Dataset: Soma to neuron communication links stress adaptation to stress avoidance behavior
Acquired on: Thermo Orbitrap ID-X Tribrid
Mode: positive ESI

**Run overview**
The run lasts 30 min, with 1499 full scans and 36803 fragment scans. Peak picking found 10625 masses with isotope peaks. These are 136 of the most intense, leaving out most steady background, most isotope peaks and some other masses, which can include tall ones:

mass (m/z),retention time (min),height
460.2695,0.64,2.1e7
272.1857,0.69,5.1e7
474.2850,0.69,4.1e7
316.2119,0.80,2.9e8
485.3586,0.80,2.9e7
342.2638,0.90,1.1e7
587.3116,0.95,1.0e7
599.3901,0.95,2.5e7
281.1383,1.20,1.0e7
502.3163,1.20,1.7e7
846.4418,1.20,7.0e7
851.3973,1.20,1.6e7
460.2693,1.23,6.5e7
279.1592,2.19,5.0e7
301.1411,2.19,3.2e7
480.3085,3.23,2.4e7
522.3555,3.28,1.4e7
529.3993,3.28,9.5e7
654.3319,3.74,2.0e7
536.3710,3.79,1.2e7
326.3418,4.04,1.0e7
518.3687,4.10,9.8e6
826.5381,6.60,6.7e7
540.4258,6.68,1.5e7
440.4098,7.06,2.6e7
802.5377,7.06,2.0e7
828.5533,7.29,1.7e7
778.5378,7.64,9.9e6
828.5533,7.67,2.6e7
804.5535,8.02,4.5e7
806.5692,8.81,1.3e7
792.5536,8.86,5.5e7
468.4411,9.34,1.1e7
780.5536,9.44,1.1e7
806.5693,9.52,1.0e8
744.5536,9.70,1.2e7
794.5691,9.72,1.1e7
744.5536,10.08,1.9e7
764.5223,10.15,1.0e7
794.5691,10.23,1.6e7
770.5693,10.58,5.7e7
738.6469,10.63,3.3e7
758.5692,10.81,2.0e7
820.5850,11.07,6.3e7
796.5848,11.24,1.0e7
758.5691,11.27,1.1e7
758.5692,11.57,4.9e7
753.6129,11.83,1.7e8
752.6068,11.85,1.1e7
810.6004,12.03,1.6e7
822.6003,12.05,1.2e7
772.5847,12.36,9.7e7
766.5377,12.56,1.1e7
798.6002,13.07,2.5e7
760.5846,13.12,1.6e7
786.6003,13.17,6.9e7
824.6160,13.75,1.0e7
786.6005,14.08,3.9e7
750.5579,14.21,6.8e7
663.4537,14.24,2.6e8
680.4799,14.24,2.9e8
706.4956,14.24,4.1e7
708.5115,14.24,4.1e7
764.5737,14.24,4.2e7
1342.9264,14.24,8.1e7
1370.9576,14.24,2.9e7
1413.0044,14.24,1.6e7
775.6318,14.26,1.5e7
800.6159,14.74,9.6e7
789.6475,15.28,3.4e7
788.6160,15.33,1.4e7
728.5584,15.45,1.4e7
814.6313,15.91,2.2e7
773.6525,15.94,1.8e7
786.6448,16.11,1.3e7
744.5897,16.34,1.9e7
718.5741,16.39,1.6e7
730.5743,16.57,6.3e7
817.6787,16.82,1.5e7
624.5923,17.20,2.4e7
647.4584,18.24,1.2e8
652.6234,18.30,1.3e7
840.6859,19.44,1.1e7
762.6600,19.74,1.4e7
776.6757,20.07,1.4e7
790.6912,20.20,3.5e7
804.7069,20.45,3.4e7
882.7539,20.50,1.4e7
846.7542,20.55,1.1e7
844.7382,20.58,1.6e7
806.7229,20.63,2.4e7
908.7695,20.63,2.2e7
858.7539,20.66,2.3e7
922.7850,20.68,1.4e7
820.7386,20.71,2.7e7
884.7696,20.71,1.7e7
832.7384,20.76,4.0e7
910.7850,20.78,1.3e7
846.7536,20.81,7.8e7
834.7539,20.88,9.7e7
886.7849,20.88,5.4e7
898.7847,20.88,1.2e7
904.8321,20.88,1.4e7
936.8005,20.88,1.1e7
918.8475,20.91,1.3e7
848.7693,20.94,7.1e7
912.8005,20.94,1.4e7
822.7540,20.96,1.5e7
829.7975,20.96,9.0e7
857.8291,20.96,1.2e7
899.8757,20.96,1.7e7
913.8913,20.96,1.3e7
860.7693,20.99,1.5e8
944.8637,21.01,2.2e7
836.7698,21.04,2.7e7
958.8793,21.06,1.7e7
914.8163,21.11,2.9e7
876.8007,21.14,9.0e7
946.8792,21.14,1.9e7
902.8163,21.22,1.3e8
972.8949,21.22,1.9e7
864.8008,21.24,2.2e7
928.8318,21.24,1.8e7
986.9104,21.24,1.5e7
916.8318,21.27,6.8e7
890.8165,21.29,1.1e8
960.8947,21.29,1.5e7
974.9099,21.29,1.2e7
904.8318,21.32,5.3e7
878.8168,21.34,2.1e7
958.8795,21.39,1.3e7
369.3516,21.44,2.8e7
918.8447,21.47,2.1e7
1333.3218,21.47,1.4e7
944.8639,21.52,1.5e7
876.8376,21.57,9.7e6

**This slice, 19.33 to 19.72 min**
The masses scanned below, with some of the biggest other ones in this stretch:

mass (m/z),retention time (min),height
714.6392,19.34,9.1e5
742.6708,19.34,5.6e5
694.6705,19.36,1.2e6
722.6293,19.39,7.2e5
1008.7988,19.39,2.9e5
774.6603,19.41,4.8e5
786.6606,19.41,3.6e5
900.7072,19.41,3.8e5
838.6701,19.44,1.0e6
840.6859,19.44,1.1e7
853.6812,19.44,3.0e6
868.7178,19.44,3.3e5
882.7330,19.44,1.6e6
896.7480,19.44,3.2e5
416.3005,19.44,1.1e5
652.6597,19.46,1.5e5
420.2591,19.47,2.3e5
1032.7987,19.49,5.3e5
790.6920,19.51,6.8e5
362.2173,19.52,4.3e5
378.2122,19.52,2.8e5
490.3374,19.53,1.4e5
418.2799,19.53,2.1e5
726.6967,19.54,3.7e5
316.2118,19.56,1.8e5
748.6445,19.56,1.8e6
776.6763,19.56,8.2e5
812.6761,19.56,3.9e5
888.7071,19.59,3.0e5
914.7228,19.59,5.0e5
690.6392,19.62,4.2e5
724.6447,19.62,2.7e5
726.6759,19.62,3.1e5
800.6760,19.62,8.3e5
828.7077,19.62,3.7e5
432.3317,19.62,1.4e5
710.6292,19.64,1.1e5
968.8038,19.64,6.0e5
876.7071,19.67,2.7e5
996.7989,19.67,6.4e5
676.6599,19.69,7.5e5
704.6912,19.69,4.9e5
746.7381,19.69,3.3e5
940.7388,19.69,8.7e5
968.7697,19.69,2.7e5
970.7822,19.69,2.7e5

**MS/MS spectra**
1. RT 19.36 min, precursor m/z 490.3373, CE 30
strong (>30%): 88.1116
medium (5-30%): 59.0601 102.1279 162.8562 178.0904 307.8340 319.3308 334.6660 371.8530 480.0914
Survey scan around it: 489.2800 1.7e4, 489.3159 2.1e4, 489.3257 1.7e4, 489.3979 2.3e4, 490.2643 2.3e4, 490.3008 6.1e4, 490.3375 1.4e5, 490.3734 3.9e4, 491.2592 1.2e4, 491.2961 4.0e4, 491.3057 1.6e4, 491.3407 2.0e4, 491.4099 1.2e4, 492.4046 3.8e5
By mass alone: 102.1279 C6H16N+, 88.1116 C5H14N+, 59.0601 C2H7N2+. Tentative formulas, best first: C25H48NO8+ 0.17. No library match.

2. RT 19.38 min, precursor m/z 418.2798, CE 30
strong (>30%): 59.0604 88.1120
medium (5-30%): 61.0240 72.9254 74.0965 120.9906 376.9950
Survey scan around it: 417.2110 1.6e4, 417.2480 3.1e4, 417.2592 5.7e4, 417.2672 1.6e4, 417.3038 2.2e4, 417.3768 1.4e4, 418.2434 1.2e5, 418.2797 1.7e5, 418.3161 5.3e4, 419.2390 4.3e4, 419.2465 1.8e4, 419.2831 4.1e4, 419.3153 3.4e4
Tentative composition C21H40NO7+. A better scan would help confirm this. The spectrum may be mixed.

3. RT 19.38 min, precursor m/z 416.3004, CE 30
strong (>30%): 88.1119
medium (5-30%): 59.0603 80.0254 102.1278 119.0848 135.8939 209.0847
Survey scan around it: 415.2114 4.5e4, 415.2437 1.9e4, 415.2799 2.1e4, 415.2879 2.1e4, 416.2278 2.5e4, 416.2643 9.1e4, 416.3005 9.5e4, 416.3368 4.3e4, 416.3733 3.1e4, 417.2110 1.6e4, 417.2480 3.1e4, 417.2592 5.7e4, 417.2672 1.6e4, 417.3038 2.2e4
Tentative composition C22H42NO6+. A better scan would help confirm this. Estimated probability 0.79. The spectrum may be mixed.
Annotated peaks:
- 80.0254: C5H4O+•
- 88.1119: C5H14N+
- 102.1278: C6H16N+
- 119.0848: C9H11+

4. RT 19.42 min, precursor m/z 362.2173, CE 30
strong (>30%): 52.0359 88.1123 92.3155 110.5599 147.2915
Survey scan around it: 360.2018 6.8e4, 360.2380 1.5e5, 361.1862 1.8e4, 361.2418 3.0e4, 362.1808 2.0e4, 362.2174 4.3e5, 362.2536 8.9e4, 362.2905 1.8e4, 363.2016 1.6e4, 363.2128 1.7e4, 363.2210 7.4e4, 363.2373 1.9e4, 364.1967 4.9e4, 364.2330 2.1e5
Tentative composition C17H32NO7+. A better scan would help confirm this. Some main peaks are unassigned, so the spectrum may be mixed.

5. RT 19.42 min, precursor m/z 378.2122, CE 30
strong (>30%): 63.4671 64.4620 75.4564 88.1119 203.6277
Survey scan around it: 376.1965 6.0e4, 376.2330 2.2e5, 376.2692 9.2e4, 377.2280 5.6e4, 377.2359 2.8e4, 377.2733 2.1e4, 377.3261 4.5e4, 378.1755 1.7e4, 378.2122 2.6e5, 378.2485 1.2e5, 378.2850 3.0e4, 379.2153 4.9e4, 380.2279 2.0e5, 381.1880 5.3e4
Tentative composition C17H32NO8+. A better scan would help confirm this. Some main peaks are unassigned, so the spectrum may be mixed.

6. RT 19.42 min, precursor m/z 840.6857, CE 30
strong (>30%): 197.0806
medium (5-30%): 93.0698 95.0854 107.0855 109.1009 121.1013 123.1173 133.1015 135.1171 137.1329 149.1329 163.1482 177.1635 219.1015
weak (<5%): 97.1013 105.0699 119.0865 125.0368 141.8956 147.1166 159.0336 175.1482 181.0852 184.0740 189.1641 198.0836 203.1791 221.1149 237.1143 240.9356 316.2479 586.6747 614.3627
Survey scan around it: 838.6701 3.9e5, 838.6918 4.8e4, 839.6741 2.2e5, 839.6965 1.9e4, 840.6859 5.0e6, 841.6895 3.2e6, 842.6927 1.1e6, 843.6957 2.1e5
By mass alone: 163.1482 C12H19+, 135.1171 C10H15+, 121.1013 C9H13+, 109.1009 C8H13+, 107.0855 C8H11+, 95.0854 C7H11+, 93.0698 C7H9+. No formula scored well. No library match.

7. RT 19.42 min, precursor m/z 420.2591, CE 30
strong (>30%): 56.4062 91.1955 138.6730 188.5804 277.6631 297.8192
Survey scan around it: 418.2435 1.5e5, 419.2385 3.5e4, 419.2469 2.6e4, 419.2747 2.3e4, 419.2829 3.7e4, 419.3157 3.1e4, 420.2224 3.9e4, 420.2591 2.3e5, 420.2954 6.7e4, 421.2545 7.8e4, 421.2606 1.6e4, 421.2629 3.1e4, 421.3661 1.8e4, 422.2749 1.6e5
Tentative composition C20H38NO8+. A better scan would help confirm this. Some main peaks are unassigned, so the spectrum may be mixed.

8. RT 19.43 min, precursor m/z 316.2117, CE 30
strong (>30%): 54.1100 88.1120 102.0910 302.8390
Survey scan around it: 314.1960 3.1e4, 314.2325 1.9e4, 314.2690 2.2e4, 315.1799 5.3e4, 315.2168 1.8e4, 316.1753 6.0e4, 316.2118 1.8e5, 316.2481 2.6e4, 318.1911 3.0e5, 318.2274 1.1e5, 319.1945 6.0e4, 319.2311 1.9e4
Tentative composition C16H30NO5+. Estimated probability 0.64.
Annotated peaks:
- 88.1120: C5H14N+
- 102.0910: C5H12NO+

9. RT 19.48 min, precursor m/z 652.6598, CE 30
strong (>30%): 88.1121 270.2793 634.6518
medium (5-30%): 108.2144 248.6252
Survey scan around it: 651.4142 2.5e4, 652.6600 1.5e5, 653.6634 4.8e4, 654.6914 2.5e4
Composition C42H86NO3+; not identified further.

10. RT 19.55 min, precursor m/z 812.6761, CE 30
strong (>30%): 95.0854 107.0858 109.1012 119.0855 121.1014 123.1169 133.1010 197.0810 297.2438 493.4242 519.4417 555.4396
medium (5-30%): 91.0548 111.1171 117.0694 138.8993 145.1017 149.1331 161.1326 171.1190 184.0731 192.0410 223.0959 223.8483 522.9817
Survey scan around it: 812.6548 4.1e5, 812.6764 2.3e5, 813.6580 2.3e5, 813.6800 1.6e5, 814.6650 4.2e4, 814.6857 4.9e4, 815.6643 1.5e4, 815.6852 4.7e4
Composition C51H90NO6+; not identified further. Estimated probability 1.00. Class: Glycerolipids.
Annotated peaks:
- 91.0548: C7H7+
- 95.0854: C7H11+
- 107.0858: C8H11+
- 109.1012: C8H13+
- 111.1171: C8H15+
- 117.0694: C9H9+
- 119.0855: C9H11+
- 121.1014: C9H13+
- 123.1169: C9H15+
- 133.1010: C10H13+
- 145.1017: C11H13+
- 149.1331: C11H17+
- 161.1326: C12H17+
- 192.0410: C10H8O4+•
- 197.0810: C10H13O4+
- 223.0959: C12H15O4+
- 297.2438: C21H31N+•
- 493.4242: C31H57O4+
- 519.4417: C36H57NO+•
- 555.4396: C36H59O4+

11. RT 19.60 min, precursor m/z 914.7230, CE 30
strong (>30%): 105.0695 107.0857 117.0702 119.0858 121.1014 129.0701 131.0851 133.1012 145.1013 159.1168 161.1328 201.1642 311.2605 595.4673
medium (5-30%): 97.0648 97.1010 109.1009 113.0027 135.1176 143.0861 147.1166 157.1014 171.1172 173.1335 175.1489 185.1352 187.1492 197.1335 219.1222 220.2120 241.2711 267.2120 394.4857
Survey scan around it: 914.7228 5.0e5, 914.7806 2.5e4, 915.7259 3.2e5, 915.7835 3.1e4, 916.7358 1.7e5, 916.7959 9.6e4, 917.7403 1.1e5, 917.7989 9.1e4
Composition C59H96NO6+; not identified further. Estimated probability 1.00. Class: Glycerolipids.
Annotated peaks:
- 97.0648: C6H9O+
- 97.1010: C7H13+
- 105.0695: C8H9+
- 107.0857: C8H11+
- 109.1009: C8H13+
- 117.0702: C9H9+
- 119.0858: C9H11+
- 121.1014: C9H13+
- 129.0701: C10H9+
- 131.0851: C10H11+
- 133.1012: C10H13+
- 135.1176: C10H15+
- 143.0861: C11H11+
- 145.1013: C11H13+
- 147.1166: C11H15+
- 157.1014: C12H13+
- 159.1168: C12H15+
- 161.1328: C12H17+
- 171.1172: C13H15+
- 201.1642: C15H21+
- 219.1222: C10H19O5+
- 311.2605: C22H33N+•

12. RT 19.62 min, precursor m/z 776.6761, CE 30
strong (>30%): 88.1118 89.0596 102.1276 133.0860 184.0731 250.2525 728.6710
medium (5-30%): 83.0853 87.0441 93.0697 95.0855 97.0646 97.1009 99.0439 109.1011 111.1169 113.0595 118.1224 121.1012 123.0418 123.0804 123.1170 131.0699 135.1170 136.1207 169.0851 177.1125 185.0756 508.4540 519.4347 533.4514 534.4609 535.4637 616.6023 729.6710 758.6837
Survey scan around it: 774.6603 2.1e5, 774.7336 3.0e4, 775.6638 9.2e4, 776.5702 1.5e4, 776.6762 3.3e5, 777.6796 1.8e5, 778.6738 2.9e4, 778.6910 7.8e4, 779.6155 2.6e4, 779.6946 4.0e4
Precursor loses CH4S to 728.6710. By mass alone: 135.1170 C10H15+, 133.0860 C6H13O3+, 131.0699 C6H11O3+, 123.1170 C9H15+, 123.0804 C8H11O+, 121.1012 C9H13+, 118.1224 C6H16NO+, 113.0595 C6H9O2+, 111.1169 C8H15+, 109.1011 C8H13+, 102.1276 C6H16N+, 99.0439 C5H7O2+, 97.1009 C7H13+, 97.0646 C6H9O+, 95.0855 C7H11+, 93.0697 C7H9+, 89.0596 C4H9O2+, 88.1118 C5H14N+, 87.0441 C4H7O2+, 83.0853 C6H11+. No formula scored well. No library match.

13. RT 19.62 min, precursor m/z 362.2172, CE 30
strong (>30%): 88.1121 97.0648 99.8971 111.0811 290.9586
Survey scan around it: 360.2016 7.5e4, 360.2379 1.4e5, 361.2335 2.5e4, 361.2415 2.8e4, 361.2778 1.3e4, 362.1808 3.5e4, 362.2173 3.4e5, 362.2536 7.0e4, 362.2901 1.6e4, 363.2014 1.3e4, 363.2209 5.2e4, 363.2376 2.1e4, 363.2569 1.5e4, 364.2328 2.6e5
Tentative composition C17H32NO7+. Estimated probability 0.57.
Annotated peaks:
- 97.0648: C6H9O+
- 111.0811: C7H11O+

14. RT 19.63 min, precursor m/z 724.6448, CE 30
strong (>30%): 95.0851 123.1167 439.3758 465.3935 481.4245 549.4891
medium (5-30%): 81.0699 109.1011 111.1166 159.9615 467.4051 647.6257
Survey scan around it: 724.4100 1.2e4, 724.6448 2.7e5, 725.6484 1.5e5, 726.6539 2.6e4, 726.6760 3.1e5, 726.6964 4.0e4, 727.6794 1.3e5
triacylglycerol; TG 41:1; C44H82O6; [M+NH4]+. Only the total of carbons and double bonds is known.
Annotated peaks:
- 81.0699: C6H9+
- 95.0851: C7H11+
- 109.1011: C8H13+
- 111.1166: C8H15+
- 123.1167: C9H15+
- 465.3935: C29H53O4+
- 481.4245: C30H57O4+

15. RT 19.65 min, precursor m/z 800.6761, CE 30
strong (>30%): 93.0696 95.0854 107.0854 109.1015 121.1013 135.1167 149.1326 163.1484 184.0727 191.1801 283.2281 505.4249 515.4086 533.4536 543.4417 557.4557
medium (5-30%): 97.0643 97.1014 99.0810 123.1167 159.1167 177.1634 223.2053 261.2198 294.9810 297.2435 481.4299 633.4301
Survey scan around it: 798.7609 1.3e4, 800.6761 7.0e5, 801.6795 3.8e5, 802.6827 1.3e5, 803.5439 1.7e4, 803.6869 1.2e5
Lipid: TG 47:5 (C50H86O6, [M+NH4]+).
Annotated peaks:
- 93.0696: C7H9+
- 95.0854: C7H11+
- 97.0643: C6H9O+
- 97.1014: C7H13+
- 99.0810: C6H11O+
- 107.0854: C8H11+
- 109.1015: C8H13+
- 121.1013: C9H13+
- 123.1167: C9H15+
- 135.1167: C10H15+
- 149.1326: C11H17+
- 159.1167: C12H15+
- 163.1484: C12H19+
- 177.1634: C13H21+
- 191.1801: C14H23+
- 223.2053: C15H27O+
- 283.2281: C20H29N+•
- 505.4249: C32H57O4+
- 515.4086: C33H55O4+
- 557.4557: C36H61O4+

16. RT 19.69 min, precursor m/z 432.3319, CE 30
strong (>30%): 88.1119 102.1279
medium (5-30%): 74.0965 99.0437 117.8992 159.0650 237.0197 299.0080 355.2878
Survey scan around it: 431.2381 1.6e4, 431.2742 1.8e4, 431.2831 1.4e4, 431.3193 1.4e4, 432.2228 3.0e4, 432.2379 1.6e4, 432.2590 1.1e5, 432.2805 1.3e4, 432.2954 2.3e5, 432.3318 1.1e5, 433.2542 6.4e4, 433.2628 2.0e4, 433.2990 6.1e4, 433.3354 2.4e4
Tentative composition C23H46NO6+. The call may need more than this one scan. Estimated probability 0.67. The spectrum may be mixed.
Annotated peaks:
- 99.0437: C5H7O2+
- 159.0650: C7H11O4+

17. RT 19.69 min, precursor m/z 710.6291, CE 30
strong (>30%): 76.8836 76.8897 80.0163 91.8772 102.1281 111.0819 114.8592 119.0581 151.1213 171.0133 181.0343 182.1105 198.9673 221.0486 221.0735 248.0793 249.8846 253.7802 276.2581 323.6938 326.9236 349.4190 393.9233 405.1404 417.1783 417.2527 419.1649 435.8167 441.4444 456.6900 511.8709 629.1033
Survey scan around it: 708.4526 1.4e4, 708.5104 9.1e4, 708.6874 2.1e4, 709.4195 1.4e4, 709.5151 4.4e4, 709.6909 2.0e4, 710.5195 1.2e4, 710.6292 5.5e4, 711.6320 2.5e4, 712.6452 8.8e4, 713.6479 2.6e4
Composition C43H84NO6+; not identified further. A better scan would help confirm this. Some main peaks are unassigned, so the spectrum may be mixed.

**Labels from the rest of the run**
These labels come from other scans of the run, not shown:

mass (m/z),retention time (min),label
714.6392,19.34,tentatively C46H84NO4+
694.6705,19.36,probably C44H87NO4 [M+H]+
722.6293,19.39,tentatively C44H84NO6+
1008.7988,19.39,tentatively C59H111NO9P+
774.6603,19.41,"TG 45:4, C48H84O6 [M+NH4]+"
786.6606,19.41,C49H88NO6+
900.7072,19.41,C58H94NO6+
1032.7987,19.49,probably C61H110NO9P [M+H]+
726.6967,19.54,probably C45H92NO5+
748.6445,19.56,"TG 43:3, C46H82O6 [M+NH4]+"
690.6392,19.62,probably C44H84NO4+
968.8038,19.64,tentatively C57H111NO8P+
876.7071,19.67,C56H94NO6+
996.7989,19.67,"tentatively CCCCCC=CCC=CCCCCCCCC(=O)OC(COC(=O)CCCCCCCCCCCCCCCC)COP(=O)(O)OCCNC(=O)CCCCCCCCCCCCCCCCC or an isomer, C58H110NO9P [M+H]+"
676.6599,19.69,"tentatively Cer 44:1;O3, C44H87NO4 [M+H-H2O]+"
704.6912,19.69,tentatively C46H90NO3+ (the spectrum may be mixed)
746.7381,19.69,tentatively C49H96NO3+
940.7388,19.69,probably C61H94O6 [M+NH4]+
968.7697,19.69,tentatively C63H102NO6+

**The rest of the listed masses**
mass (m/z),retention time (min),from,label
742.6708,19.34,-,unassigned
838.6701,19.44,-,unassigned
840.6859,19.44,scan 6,unassigned
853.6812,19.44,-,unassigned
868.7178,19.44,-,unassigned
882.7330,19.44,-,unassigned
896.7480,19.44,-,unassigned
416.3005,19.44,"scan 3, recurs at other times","tentatively C22H42NO6+ (the spectrum may be mixed) (perhaps background, or a peak's tail)"
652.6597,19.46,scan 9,probably C42H86NO3+
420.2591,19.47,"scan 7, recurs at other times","tentatively C20H38NO8+ (the spectrum may be mixed) (perhaps background, or a peak's tail)"
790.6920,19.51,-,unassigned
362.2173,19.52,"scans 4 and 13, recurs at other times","tentatively C17H32NO7+ (the spectrum may be mixed) (perhaps background, or a peak's tail)"
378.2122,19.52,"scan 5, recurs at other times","tentatively C17H32NO8+ (the spectrum may be mixed) (perhaps background, or a peak's tail)"
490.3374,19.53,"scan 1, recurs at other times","unassigned (perhaps background, or a peak's tail)"
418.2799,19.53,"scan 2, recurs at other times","tentatively C21H40NO7+ (the spectrum may be mixed) (perhaps background, or a peak's tail)"
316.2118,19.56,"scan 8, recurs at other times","tentatively C16H30NO5+ (perhaps background, or a peak's tail)"
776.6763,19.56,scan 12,unassigned
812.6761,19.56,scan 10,C51H90NO6+
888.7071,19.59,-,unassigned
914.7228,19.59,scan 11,C59H96NO6+
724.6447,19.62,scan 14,"TG 41:1, C44H82O6 [M+NH4]+"
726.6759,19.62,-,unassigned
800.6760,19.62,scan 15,"TG 47:5, C50H86O6 [M+NH4]+"
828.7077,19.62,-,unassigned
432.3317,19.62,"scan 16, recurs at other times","tentatively C23H46NO6+ (the spectrum may be mixed) (perhaps background, or a peak's tail)"
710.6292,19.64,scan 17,probably C43H84NO6+ (the spectrum may be mixed)
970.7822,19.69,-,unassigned